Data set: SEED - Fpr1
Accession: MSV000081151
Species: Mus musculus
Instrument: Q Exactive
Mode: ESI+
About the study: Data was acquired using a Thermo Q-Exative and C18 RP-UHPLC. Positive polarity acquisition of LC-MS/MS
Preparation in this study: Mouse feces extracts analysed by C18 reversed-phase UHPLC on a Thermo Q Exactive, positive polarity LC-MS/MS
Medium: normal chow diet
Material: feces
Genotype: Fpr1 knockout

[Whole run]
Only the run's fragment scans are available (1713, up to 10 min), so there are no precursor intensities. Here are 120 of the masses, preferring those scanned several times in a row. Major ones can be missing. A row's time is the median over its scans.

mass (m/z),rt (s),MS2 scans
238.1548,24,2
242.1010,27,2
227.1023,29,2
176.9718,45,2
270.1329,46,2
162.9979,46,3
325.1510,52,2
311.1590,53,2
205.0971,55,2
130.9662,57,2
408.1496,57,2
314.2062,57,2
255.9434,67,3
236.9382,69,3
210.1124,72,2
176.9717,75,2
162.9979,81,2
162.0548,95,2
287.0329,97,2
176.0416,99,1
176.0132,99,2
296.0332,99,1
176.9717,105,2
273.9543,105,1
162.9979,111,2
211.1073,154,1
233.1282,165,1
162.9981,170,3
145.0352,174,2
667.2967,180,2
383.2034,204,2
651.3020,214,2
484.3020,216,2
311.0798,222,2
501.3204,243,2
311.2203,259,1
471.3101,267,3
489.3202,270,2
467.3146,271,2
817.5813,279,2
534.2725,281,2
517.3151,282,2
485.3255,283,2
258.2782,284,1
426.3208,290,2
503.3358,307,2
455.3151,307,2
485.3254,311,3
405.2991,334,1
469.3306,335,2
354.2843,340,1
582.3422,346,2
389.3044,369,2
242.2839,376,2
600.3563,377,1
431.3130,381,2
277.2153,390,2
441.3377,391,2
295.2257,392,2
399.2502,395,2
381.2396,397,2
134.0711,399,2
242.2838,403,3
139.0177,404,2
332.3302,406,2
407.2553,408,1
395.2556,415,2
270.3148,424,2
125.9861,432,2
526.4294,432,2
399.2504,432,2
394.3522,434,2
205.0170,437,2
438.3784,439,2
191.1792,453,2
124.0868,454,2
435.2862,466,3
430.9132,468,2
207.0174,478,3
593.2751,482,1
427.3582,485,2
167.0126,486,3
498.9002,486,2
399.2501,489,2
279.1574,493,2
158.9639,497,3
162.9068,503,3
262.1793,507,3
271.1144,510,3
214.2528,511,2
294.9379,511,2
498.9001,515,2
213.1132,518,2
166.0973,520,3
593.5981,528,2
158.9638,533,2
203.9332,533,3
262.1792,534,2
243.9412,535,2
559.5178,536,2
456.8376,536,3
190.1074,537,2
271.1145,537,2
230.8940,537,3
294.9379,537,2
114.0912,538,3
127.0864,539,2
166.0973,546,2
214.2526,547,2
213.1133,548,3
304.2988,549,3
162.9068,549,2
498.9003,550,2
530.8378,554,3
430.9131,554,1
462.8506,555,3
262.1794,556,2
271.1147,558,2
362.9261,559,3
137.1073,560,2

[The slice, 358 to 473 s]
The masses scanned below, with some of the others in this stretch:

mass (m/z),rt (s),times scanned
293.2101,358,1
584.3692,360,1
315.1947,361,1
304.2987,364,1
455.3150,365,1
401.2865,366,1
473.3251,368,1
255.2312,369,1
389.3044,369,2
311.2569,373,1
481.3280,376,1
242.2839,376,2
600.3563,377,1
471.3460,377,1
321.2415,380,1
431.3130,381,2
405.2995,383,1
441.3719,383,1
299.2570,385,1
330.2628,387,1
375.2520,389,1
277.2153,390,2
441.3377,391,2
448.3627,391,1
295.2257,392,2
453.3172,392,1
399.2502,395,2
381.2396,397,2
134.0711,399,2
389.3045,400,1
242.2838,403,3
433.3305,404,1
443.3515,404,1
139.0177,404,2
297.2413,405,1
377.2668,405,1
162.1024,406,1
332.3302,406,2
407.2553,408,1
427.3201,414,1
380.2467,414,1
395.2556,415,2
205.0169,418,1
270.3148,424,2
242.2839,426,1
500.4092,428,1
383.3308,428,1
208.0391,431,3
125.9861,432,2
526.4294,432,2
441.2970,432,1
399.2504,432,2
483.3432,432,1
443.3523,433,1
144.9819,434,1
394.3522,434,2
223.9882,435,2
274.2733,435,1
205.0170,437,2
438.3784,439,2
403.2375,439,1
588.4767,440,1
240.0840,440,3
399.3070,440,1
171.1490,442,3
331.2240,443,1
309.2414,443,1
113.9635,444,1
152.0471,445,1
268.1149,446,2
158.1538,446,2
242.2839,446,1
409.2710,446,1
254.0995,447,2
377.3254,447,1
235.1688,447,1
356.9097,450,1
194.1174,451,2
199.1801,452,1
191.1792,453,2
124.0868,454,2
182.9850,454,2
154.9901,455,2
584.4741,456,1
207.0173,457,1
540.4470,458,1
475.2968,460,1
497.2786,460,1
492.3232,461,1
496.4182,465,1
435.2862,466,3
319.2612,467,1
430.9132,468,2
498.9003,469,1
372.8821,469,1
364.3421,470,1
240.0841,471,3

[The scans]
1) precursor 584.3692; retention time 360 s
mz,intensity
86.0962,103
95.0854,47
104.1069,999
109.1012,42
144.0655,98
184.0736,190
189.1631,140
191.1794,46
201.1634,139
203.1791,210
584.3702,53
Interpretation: Tentative composition C31H55NO7P+. Likely class: Glycerophospholipids. This scan alone may not settle the call.
Assigned peaks:
86.0962: C5H12N+
95.0854: C7H11+
104.1069: C5H14NO+
109.1012: C8H13+
144.0655: C6H10NO3+
184.0736: C5H15NO4P+
189.1631: C14H21+
191.1794: C14H23+
201.1634: C15H21+
203.1791: C15H23+
584.3702: precursor

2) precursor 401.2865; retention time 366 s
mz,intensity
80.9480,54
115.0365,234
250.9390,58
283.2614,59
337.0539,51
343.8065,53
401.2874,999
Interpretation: Tentative composition C20H42NaO6+. This scan alone may not settle the call.

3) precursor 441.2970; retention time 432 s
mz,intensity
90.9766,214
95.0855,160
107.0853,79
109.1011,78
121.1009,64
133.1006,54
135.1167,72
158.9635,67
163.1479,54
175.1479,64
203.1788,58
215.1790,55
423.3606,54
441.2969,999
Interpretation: Likely formula C26H42O4 ([M+Na]+, ion C26H42NaO4+).
Structure candidates for C26H42O4 [M+Na]+, most likely first:
Maxacalcitol, C=C1C(=CC=C2CCCC3(C)C2CCC3C(C)OCCC(C)(C)O)CC(O)CC1O, p=0.36
CC(=O)OC1CCC2(C)C(CCC3C2CCC2(C)C(C(C)CCC(=O)O)CCC32)C1, p=0.06
other, p=0.58
Assigned peaks:
95.0855: C7H11+
107.0853: C8H11+
109.1011: C8H13+
121.1009: C9H13+
133.1006: C10H13+
135.1167: C10H15+
163.1479: C12H19+
175.1479: C13H19+
203.1788: C15H23+
215.1790: C16H23+
441.2969: precursor

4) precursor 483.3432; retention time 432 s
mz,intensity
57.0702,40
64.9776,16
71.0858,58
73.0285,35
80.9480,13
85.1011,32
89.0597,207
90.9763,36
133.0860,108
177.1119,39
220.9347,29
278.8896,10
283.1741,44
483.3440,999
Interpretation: Tentative composition C29H48NaO4+. Another ion of the same compound would help confirm this.
Assigned peaks:
57.0702: C4H9+
71.0858: C5H11+
73.0285: C3H5O2+
85.1011: C6H13+
483.3440: precursor

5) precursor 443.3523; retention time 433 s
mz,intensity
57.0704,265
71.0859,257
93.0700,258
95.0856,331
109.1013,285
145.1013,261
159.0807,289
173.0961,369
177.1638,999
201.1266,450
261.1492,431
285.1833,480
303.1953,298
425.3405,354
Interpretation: Tentative composition C29H47O3+.
Assigned peaks:
57.0704: C4H9+
71.0859: C5H11+
93.0700: C7H9+
95.0856: C7H11+
109.1013: C8H13+
145.1013: C11H13+
159.0807: C11H11O+
173.0961: C12H13O+
177.1638: C13H21+
201.1266: C14H17O+
261.1492: C16H21O3+ loss of C13H26
303.1953: C19H27O3+ loss of C10H20
425.3405: C29H45O2+ loss of H2O

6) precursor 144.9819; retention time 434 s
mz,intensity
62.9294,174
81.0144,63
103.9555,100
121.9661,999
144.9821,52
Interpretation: Reads as inorganic or metal-containing ion.

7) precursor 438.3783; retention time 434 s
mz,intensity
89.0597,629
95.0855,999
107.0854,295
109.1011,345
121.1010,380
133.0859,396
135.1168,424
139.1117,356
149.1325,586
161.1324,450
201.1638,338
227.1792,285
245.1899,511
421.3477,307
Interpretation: Likely formula C23H48O6 ([M+NH4]+, ion C23H52NO6+). This scan alone may not settle the call.
Structure candidates for C23H48O6 [M+NH4]+, most likely first:
2-[2-[2-[2-(2-tridecoxyethoxy)ethoxy]ethoxy]ethoxy]ethanol, CCCCCCCCCCCCCOCCOCCOCCOCCOCCO, p=0.28
CCCCCCCCC(CCCC)OCCOCCOCCOCCOCCO, p=0.04
CCCCCCCCCC(CCC)OCCOCCOCCOCCOCCO, p=0.03
CCCCCCCC(CCCCC)OCCOCCOCCOCCOCCO, p=0.03
other, p=0.62
Assigned peaks:
95.0855: C7H11+
107.0854: C8H11+
109.1011: C8H13+
121.1010: C9H13+
135.1168: C10H15+
139.1117: C9H15O+
149.1325: C11H17+
161.1324: C12H17+
201.1638: C15H21+
227.1792: C17H23+

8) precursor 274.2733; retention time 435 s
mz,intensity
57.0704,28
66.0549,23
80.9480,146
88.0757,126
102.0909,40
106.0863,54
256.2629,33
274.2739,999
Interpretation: Ion formula C16H36NO2+; adduct and structure open. Likely class: Fatty Acyls.
Assigned peaks:
57.0704: C4H9+
256.2629: C16H34NO+ loss of H2O
274.2739: precursor

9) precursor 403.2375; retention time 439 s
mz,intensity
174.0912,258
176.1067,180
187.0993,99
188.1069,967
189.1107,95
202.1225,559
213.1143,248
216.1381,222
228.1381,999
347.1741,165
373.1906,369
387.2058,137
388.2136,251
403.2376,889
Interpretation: Tentative composition C26H31N2O2+. This scan alone may not settle the call.
Assigned peaks:
174.0912: C11H12NO+
176.1067: C11H14NO+
188.1069: C12H14NO+
202.1225: C13H16NO+
213.1143: C14H15NO+•
216.1381: C14H18NO+ loss of C12H13NO
228.1381: C15H18NO+ loss of C11H13NO
347.1741: C22H23N2O2+ loss of C4H8
373.1906: C24H25N2O2+ loss of C2H6
387.2058: C25H27N2O2+ loss of CH4
388.2136: C25H28N2O2+•
403.2376: precursor

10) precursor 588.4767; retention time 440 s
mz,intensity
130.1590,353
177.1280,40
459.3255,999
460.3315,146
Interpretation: Tentative formulas, best first: C40H62NO2+, score 0.84. Under C40H62NO2+: fragment formulas: 459.3255 C32H43O2+, 177.1280 C12H17O+, 130.1590 C8H20N+.

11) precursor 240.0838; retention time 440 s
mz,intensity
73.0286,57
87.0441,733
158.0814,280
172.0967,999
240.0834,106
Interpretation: Tentative composition C9H15NNaO5+. Another ion of the same compound would help confirm this.
Assigned peaks:
73.0286: C3H5O2+ loss of C6H10NNaO3
87.0441: C4H7O2+ loss of C5H8NNaO3
158.0814: C7H12NO3+ loss of C2H3NaO2
172.0967: C8H14NO3+ loss of CHNaO2
240.0834: precursor

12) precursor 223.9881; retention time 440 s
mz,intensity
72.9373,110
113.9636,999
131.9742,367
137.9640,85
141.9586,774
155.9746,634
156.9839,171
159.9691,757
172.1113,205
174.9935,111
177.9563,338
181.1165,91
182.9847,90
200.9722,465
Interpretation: Reads as inorganic or metal-containing ion.

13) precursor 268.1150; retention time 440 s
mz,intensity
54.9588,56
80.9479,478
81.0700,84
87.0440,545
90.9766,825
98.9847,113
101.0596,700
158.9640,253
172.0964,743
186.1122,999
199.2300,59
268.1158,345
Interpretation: Small ions: 101.0596 C5H9O2+, 87.0440 C4H7O2+, 81.0700 C6H9+.

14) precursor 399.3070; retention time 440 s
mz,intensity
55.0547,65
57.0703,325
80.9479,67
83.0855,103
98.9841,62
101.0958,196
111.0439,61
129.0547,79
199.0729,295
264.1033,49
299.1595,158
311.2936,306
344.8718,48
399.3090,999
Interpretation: [M+Na]+ of C21H44O5; a weak lead is 2-[2-[2-(2-tridecoxyethoxy)ethoxy]ethoxy]ethanol, CCCCCCCCCCCCCOCCOCCOCCOCCO or something close to it. Likely class: Organooxygen compounds. Another ion of the same compound would help confirm this.
Assigned peaks:
55.0547: C4H7+
57.0703: C4H9+
83.0855: C6H11+
101.0958: C6H13O+
111.0439: C6H7O2+
129.0547: C6H9O3+
311.2936: C20H39O2+
399.3090: precursor

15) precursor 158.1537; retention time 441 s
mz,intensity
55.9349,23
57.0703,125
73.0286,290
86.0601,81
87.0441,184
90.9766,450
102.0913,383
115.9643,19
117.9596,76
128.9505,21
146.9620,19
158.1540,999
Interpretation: Tentative composition C9H20NO+.

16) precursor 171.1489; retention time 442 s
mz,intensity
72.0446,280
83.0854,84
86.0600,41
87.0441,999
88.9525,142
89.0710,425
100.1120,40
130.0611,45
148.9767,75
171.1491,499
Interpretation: Likely formula C9H18N2O ([M+H]+, ion C9H19N2O+).

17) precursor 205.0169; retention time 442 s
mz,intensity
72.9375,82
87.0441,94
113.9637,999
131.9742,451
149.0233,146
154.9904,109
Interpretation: Reads as inorganic or metal-containing ion.

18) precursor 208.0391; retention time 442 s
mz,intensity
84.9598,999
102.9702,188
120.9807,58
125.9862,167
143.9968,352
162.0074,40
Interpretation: Likely calcium adduct ion: CaC7H10N3O2+.

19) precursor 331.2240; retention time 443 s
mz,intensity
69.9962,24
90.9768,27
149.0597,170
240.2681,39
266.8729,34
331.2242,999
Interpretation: Tentative composition C19H32NaO3+. Another ion of the same compound would help confirm this.
Assigned peaks:
149.0597: C9H9O2+
331.2242: precursor

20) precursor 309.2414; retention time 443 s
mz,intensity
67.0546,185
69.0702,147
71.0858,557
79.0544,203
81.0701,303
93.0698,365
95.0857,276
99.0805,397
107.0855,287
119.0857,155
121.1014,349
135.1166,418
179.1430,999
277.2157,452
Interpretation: Tentatively the lipid FA 18:3;O methyl ester (C19H32O3, [M+H]+).
Assigned peaks:
67.0546: C5H7+
69.0702: C5H9+
71.0858: C5H11+
79.0544: C6H7+
81.0701: C6H9+
93.0698: C7H9+
95.0857: C7H11+
99.0805: C6H11O+
107.0855: C8H11+
119.0857: C9H11+ loss of C10H22O3
121.1014: C9H13+ loss of C10H20O3
135.1166: C10H15+ loss of C9H18O3
179.1430: C12H19O+ loss of C7H14O2
277.2157: C18H29O2+ loss of CH4O

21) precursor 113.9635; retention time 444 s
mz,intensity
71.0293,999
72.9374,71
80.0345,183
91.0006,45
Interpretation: Likely iron adduct ion: FeC2H4NO+. This scan alone may not settle the call.

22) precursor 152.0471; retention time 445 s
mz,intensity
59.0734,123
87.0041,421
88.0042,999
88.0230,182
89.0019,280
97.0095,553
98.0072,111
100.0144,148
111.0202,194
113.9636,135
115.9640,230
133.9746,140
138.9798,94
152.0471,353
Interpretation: Unassigned.

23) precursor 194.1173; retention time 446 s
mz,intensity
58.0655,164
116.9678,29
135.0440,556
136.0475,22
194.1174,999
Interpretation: Tentatively (4-carboxyphenyl)methyl-trimethylazanium, C[N+](C)(C)Cc1ccc(C(=O)O)cc1 (C11H16NO2, [M]+).
Structure candidates for C11H16NO2 [M]+, most likely first:
(4-carboxyphenyl)methyl-trimethylazanium, C[N+](C)(C)Cc1ccc(C(=O)O)cc1, p=0.58
(3-carboxyphenyl)methyl-trimethylazanium, C[N+](C)(C)Cc1cccc(C(=O)O)c1, p=0.06
other, p=0.36
Assigned peaks:
58.0655: C3H8N+ loss of C8H8O2
135.0440: C8H7O2+ loss of C3H9N
194.1174: precursor

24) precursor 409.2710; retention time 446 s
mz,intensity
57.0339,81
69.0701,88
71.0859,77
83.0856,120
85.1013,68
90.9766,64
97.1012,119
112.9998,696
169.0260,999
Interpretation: Likely formula C20H41O6P ([M+H]+, ion C20H42O6P+).
Structure candidates for C20H41O6P [M+H]+, most likely first:
CCCCCCCCCCCCCCCC1OCC(COP(=O)(O)OC)O1 (in silico), p=0.19
other, p=0.81
Assigned peaks:
57.0339: C3H5O+
69.0701: C5H9+
71.0859: C5H11+
83.0856: C6H11+
85.1013: C6H13+
97.1012: C7H13+
112.9998: CH6O4P+
169.0260: C4H10O5P+

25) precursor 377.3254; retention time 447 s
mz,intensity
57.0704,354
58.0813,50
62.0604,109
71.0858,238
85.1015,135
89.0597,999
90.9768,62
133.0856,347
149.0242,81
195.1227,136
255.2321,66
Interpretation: [M+H]+ of C21H44O5; a weak lead is 2-[2-[2-(2-tridecoxyethoxy)ethoxy]ethoxy]ethanol, CCCCCCCCCCCCCOCCOCCOCCOCCO or something close to it. Likely class: Organooxygen compounds.
Assigned peaks:
57.0704: C4H9+
71.0858: C5H11+
85.1015: C6H13+
195.1227: C8H19O5+ loss of C13H26

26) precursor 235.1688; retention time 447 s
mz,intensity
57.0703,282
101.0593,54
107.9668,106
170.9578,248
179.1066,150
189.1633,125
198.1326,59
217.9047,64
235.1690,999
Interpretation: Tentatively 3,5-Ditert-butyl-4-hydroxybenzaldehyde, CC(C)(C)c1cc(C=O)cc(C(C)(C)C)c1O (C15H22O2, [M+H]+).
Structure candidates for C15H22O2 [M+H]+, most likely first:
3,5-Ditert-butyl-4-hydroxybenzaldehyde, CC(C)(C)c1cc(C=O)cc(C(C)(C)C)c1O, p=0.51
3,5-Di-tert-butylsalicylaldehyde, CC(C)(C)c1cc(C=O)c(O)c(C(C)(C)C)c1, p=0.25
2,4-ditert-butyl-6-hydroxybenzaldehyde, CC(C)(C)c1cc(O)c(C=O)c(C(C)(C)C)c1, p=0.04
other, p=0.20
Assigned peaks:
57.0703: C4H9+ loss of C11H14O2
101.0593: C5H9O2+ loss of C10H14
179.1066: C11H15O2+ loss of C4H8
189.1633: C14H21+ loss of CH2O2
235.1690: precursor

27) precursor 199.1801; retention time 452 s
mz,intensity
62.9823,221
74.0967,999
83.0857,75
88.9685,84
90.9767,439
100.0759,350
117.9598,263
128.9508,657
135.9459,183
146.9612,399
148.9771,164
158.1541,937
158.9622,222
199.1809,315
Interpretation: Tentative composition C11H23N2O+.

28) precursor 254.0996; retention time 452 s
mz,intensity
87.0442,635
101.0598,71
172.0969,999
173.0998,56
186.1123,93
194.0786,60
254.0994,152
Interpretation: Tentatively 2-[acetyl(2-acetyloxyethyl)amino]ethyl acetate, CC(=O)OCCN(CCOC(C)=O)C(C)=O (C10H17NO5, [M+Na]+). Likely class: Carboxylic acids and derivatives.
Structure candidates for C10H17NO5 [M+Na]+, most likely first:
2-[acetyl(2-acetyloxyethyl)amino]ethyl acetate, CC(=O)OCCN(CCOC(C)=O)C(C)=O, p=0.65
other, p=0.35
Assigned peaks:
87.0442: C4H7O2+ loss of C6H10NNaO3
101.0598: C5H9O2+ loss of C5H8NNaO3
172.0969: C8H14NO3+ loss of C2H3NaO2
186.1123: C9H16NO3+ loss of CHNaO2
194.0786: C8H13NNaO3+ loss of C2H4O2
254.0994: precursor

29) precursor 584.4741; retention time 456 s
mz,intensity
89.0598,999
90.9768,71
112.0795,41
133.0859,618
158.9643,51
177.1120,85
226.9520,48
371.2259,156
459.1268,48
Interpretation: [M+NH4]+ of C30H62O9; a weak lead is CCCCCCCCCCCCCCOCCOCCOCCOCCOCCOCCOCCOCCO or something close to it. Likely class: Organooxygen compounds.
Assigned peaks:
89.0598: C4H9O2+
133.0859: C6H13O3+
177.1120: C8H17O4+
371.2259: C16H35O9+

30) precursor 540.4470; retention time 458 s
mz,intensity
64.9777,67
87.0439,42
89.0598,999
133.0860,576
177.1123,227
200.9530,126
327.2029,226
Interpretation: [M+NH4]+ of C28H58O8; a weak lead is CCCCCCCCCCCCCCOCCOCCOCCOCCOCCOCCOCCO or something close to it. Likely class: Organooxygen compounds.
Assigned peaks:
87.0439: C4H7O2+

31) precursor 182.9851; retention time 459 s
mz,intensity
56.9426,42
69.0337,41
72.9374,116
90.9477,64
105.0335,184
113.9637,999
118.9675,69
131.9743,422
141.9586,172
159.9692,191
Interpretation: Reads as inorganic or metal-containing ion.

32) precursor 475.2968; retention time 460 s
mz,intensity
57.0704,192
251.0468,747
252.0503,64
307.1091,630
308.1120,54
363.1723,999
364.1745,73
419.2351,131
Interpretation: Likely formula C28H43O4P ([M+H]+, ion C28H44O4P+). Likely class: Organic phosphoric acids and derivatives.
Assigned peaks:
57.0704: C4H9+
251.0468: C12H12O4P+
307.1091: C16H20O4P+ loss of C12H24
363.1723: C20H28O4P+ loss of C8H16
419.2351: C24H36O4P+ loss of C4H8

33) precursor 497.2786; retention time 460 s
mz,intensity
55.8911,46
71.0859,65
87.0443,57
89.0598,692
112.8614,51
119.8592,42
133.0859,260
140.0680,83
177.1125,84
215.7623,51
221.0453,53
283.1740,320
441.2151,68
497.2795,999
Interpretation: Elutes with scan 32, and the two masses fit one molecule, C28H43O4P, as [M+H]+ there and [M+Na]+ here. The ion is then C28H43NaO4P+.

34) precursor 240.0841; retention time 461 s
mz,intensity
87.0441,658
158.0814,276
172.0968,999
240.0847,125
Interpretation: Tentative composition C9H15NNaO5+. Another ion of the same compound would help confirm this.
Assigned peaks:
87.0441: C4H7O2+ loss of C5H8NNaO3
158.0814: C7H12NO3+ loss of C2H3NaO2
172.0968: C8H14NO3+ loss of CHNaO2
240.0847: precursor

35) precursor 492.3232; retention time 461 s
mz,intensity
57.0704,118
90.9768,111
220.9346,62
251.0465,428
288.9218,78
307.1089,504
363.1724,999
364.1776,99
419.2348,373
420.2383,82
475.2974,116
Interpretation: Comes out with scan 32, and together they fit one molecule, C28H43O4P, as [M+H]+ there and [M+NH4]+ here. Tentatively bis(2,4-ditert-butylphenyl) hydrogen phosphate, CC(C)(C)c1ccc(OP(=O)(O)Oc2ccc(C(C)(C)C)cc2C(C)(C)C)c(C(C)(C)C)c1 (C28H43O4P, [M+NH4]+). Likely class: Organic phosphoric acids and derivatives.
Structure candidates for C28H43O4P [M+NH4]+, most likely first:
bis(2,4-ditert-butylphenyl) hydrogen phosphate, CC(C)(C)c1ccc(OP(=O)(O)Oc2ccc(C(C)(C)C)cc2C(C)(C)C)c(C(C)(C)C)c1, p=0.64
bis(2,6-ditert-butylphenyl) hydrogen phosphate, CC(C)(C)c1cccc(C(C)(C)C)c1OP(=O)(O)Oc1c(C(C)(C)C)cccc1C(C)(C)C, p=0.04
bis(3,5-ditert-butylphenyl) hydrogen phosphate, CC(C)(C)c1cc(OP(=O)(O)Oc2cc(C(C)(C)C)cc(C(C)(C)C)c2)cc(C(C)(C)C)c1, p=0.03
other, p=0.29
Assigned peaks:
57.0704: C4H9+
251.0465: C12H12O4P+
307.1089: C16H20O4P+ loss of C12H27N
363.1724: C20H28O4P+ loss of C8H19N
419.2348: C24H36O4P+ loss of C4H11N
475.2974: C28H44O4P+ loss of NH3

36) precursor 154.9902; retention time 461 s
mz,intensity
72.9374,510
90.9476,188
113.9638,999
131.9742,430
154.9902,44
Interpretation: Reads as inorganic or metal-containing ion.

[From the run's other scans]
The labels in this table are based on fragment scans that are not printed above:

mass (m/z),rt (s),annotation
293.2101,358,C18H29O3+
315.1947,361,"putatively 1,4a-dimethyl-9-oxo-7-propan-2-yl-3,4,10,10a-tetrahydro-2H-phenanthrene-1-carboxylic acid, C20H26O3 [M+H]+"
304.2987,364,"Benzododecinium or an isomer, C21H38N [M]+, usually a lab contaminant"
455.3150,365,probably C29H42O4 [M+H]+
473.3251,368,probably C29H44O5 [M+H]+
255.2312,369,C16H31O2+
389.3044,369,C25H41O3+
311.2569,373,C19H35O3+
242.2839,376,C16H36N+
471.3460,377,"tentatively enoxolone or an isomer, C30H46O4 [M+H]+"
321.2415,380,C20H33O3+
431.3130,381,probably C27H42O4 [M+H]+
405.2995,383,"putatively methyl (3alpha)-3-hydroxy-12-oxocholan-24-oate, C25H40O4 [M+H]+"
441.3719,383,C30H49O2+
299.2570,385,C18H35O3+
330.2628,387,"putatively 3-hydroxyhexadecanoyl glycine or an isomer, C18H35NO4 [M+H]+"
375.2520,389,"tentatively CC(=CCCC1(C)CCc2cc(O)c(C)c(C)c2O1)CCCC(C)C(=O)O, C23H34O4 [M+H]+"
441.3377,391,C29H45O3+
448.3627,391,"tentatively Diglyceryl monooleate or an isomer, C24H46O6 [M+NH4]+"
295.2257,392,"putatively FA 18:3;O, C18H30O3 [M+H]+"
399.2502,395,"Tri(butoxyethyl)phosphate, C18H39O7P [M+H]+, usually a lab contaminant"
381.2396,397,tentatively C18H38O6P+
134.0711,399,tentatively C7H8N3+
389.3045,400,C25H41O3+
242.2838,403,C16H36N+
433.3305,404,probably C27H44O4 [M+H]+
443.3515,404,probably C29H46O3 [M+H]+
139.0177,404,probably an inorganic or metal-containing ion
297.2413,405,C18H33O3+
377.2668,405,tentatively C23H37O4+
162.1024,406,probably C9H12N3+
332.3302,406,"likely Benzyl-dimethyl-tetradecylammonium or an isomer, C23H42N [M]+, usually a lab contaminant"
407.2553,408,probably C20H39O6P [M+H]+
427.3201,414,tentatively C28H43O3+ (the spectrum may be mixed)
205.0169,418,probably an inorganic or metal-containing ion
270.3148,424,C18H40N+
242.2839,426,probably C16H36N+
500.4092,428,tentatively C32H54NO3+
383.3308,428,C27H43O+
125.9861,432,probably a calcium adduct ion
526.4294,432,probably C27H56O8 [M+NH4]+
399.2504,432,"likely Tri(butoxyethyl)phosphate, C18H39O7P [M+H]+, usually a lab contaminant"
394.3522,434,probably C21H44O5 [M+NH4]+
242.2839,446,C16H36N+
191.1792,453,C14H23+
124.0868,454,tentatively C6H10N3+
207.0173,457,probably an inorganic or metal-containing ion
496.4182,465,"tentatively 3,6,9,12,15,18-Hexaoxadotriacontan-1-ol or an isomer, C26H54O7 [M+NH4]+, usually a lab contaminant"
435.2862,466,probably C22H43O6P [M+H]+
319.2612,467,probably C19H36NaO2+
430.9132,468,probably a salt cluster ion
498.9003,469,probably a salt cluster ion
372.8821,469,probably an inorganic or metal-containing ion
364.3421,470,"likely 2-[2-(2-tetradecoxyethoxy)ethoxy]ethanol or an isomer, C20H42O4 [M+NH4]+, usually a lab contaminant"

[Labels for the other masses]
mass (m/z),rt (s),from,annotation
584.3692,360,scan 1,tentatively C31H55NO7P+
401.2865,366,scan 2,tentatively C20H42NaO6+
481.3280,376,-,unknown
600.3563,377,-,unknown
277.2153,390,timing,probably [M+H-H2O]+ of the molecule that gives 295.2257 (putatively FA 18:3;O)
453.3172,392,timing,probably [M+Na]+ of the molecule that gives 448.3627 (tentatively Diglyceryl monooleate or an isomer)
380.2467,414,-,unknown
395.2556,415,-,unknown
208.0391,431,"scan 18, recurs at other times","probably a calcium adduct ion (perhaps background, or a peak's tail)"
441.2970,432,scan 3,probably C26H42O4 [M+Na]+
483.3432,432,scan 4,tentatively C29H48NaO4+
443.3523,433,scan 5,tentatively C29H47O3+
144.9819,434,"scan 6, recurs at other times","probably an inorganic or metal-containing ion (perhaps background, or a peak's tail)"
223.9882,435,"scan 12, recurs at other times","probably an inorganic or metal-containing ion (perhaps background, or a peak's tail)"
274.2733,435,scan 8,C16H36NO2+
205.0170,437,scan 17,probably an inorganic or metal-containing ion
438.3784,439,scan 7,probably C23H48O6 [M+NH4]+
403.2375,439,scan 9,tentatively C26H31N2O2+
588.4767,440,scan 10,unknown
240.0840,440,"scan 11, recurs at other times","tentatively C9H15NNaO5+ (perhaps background, or a peak's tail)"
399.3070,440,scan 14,"tentatively 2-[2-[2-(2-tridecoxyethoxy)ethoxy]ethoxy]ethanol or an isomer, C21H44O5 [M+Na]+, usually a lab contaminant"
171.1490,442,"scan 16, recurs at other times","probably C9H18N2O [M+H]+ (perhaps background, or a peak's tail)"
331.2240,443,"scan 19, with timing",probably [M+Na]+ of the molecule that gives 309.2414 (tentatively FA 18:3;O methyl ester)
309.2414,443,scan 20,"tentatively FA 18:3;O methyl ester, C19H32O3 [M+H]+"
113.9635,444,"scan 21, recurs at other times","probably an iron adduct ion (perhaps background, or a peak's tail)"
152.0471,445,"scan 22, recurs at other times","unknown (perhaps background, or a peak's tail)"
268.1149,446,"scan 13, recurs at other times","unknown (perhaps background, or a peak's tail)"
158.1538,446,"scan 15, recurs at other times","tentatively C9H20NO+ (perhaps background, or a peak's tail)"
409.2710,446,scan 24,probably C20H41O6P [M+H]+
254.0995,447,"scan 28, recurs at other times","tentatively 2-[acetyl(2-acetyloxyethyl)amino]ethyl acetate, C10H17NO5 [M+Na]+, usually a lab contaminant (perhaps background, or a peak's tail)"
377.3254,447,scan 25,"tentatively 2-[2-[2-(2-tridecoxyethoxy)ethoxy]ethoxy]ethanol or an isomer, C21H44O5 [M+H]+, usually a lab contaminant"
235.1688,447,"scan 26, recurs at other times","tentatively 3,5-Ditert-butyl-4-hydroxybenzaldehyde, C15H22O2 [M+H]+, usually a lab contaminant (perhaps background, or a peak's tail)"
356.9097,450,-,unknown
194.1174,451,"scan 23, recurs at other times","tentatively (4-carboxyphenyl)methyl-trimethylazanium, C11H16NO2 [M]+, usually a lab contaminant (perhaps background, or a peak's tail)"
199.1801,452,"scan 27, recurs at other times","tentatively C11H23N2O+ (perhaps background, or a peak's tail)"
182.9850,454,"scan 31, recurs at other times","probably an inorganic or metal-containing ion (perhaps background, or a peak's tail)"
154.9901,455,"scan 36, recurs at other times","probably an inorganic or metal-containing ion (perhaps background, or a peak's tail)"
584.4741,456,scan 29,"tentatively CCCCCCCCCCCCCCOCCOCCOCCOCCOCCOCCOCCOCCO or an isomer, C30H62O9 [M+NH4]+, usually a lab contaminant"
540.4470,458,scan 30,"tentatively CCCCCCCCCCCCCCOCCOCCOCCOCCOCCOCCOCCO or an isomer, C28H58O8 [M+NH4]+, usually a lab contaminant"
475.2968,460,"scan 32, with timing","probably [M+H]+ of the molecule that gives 492.3232 (C28H43O4P), usually a lab contaminant"
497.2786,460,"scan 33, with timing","probably [M+Na]+ of the molecule that gives 492.3232 (C28H43O4P), usually a lab contaminant"
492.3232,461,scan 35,"tentatively bis(2,4-ditert-butylphenyl) hydrogen phosphate, C28H43O4P [M+NH4]+, usually a lab contaminant"
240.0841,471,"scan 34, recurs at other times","tentatively C9H15NNaO5+ (perhaps background, or a peak's tail)"

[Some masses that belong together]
- At 391 s, 2 masses probably come from one molecule, tentatively Diglyceryl monooleate or an isomer (C24H46O6): 448.3627 [M+NH4]+ and 453.3172 [M+Na]+.
- At 392 s, 2 masses probably come from one molecule, putatively FA 18:3;O (C18H30O3): 295.2257 [M+H]+ and 277.2153 [M+H-H2O]+.
- At 443 s, 2 masses probably come from one molecule, tentatively FA 18:3;O methyl ester (C19H32O3): 309.2414 [M+H]+ and 331.2240 [M+Na]+.
- At 461 s, 3 masses probably come from one molecule, tentatively bis(2,4-ditert-butylphenyl) hydrogen phosphate (C28H43O4P), usually a lab contaminant: 492.3232 [M+NH4]+, 475.2968 [M+H]+ and 497.2786 [M+Na]+.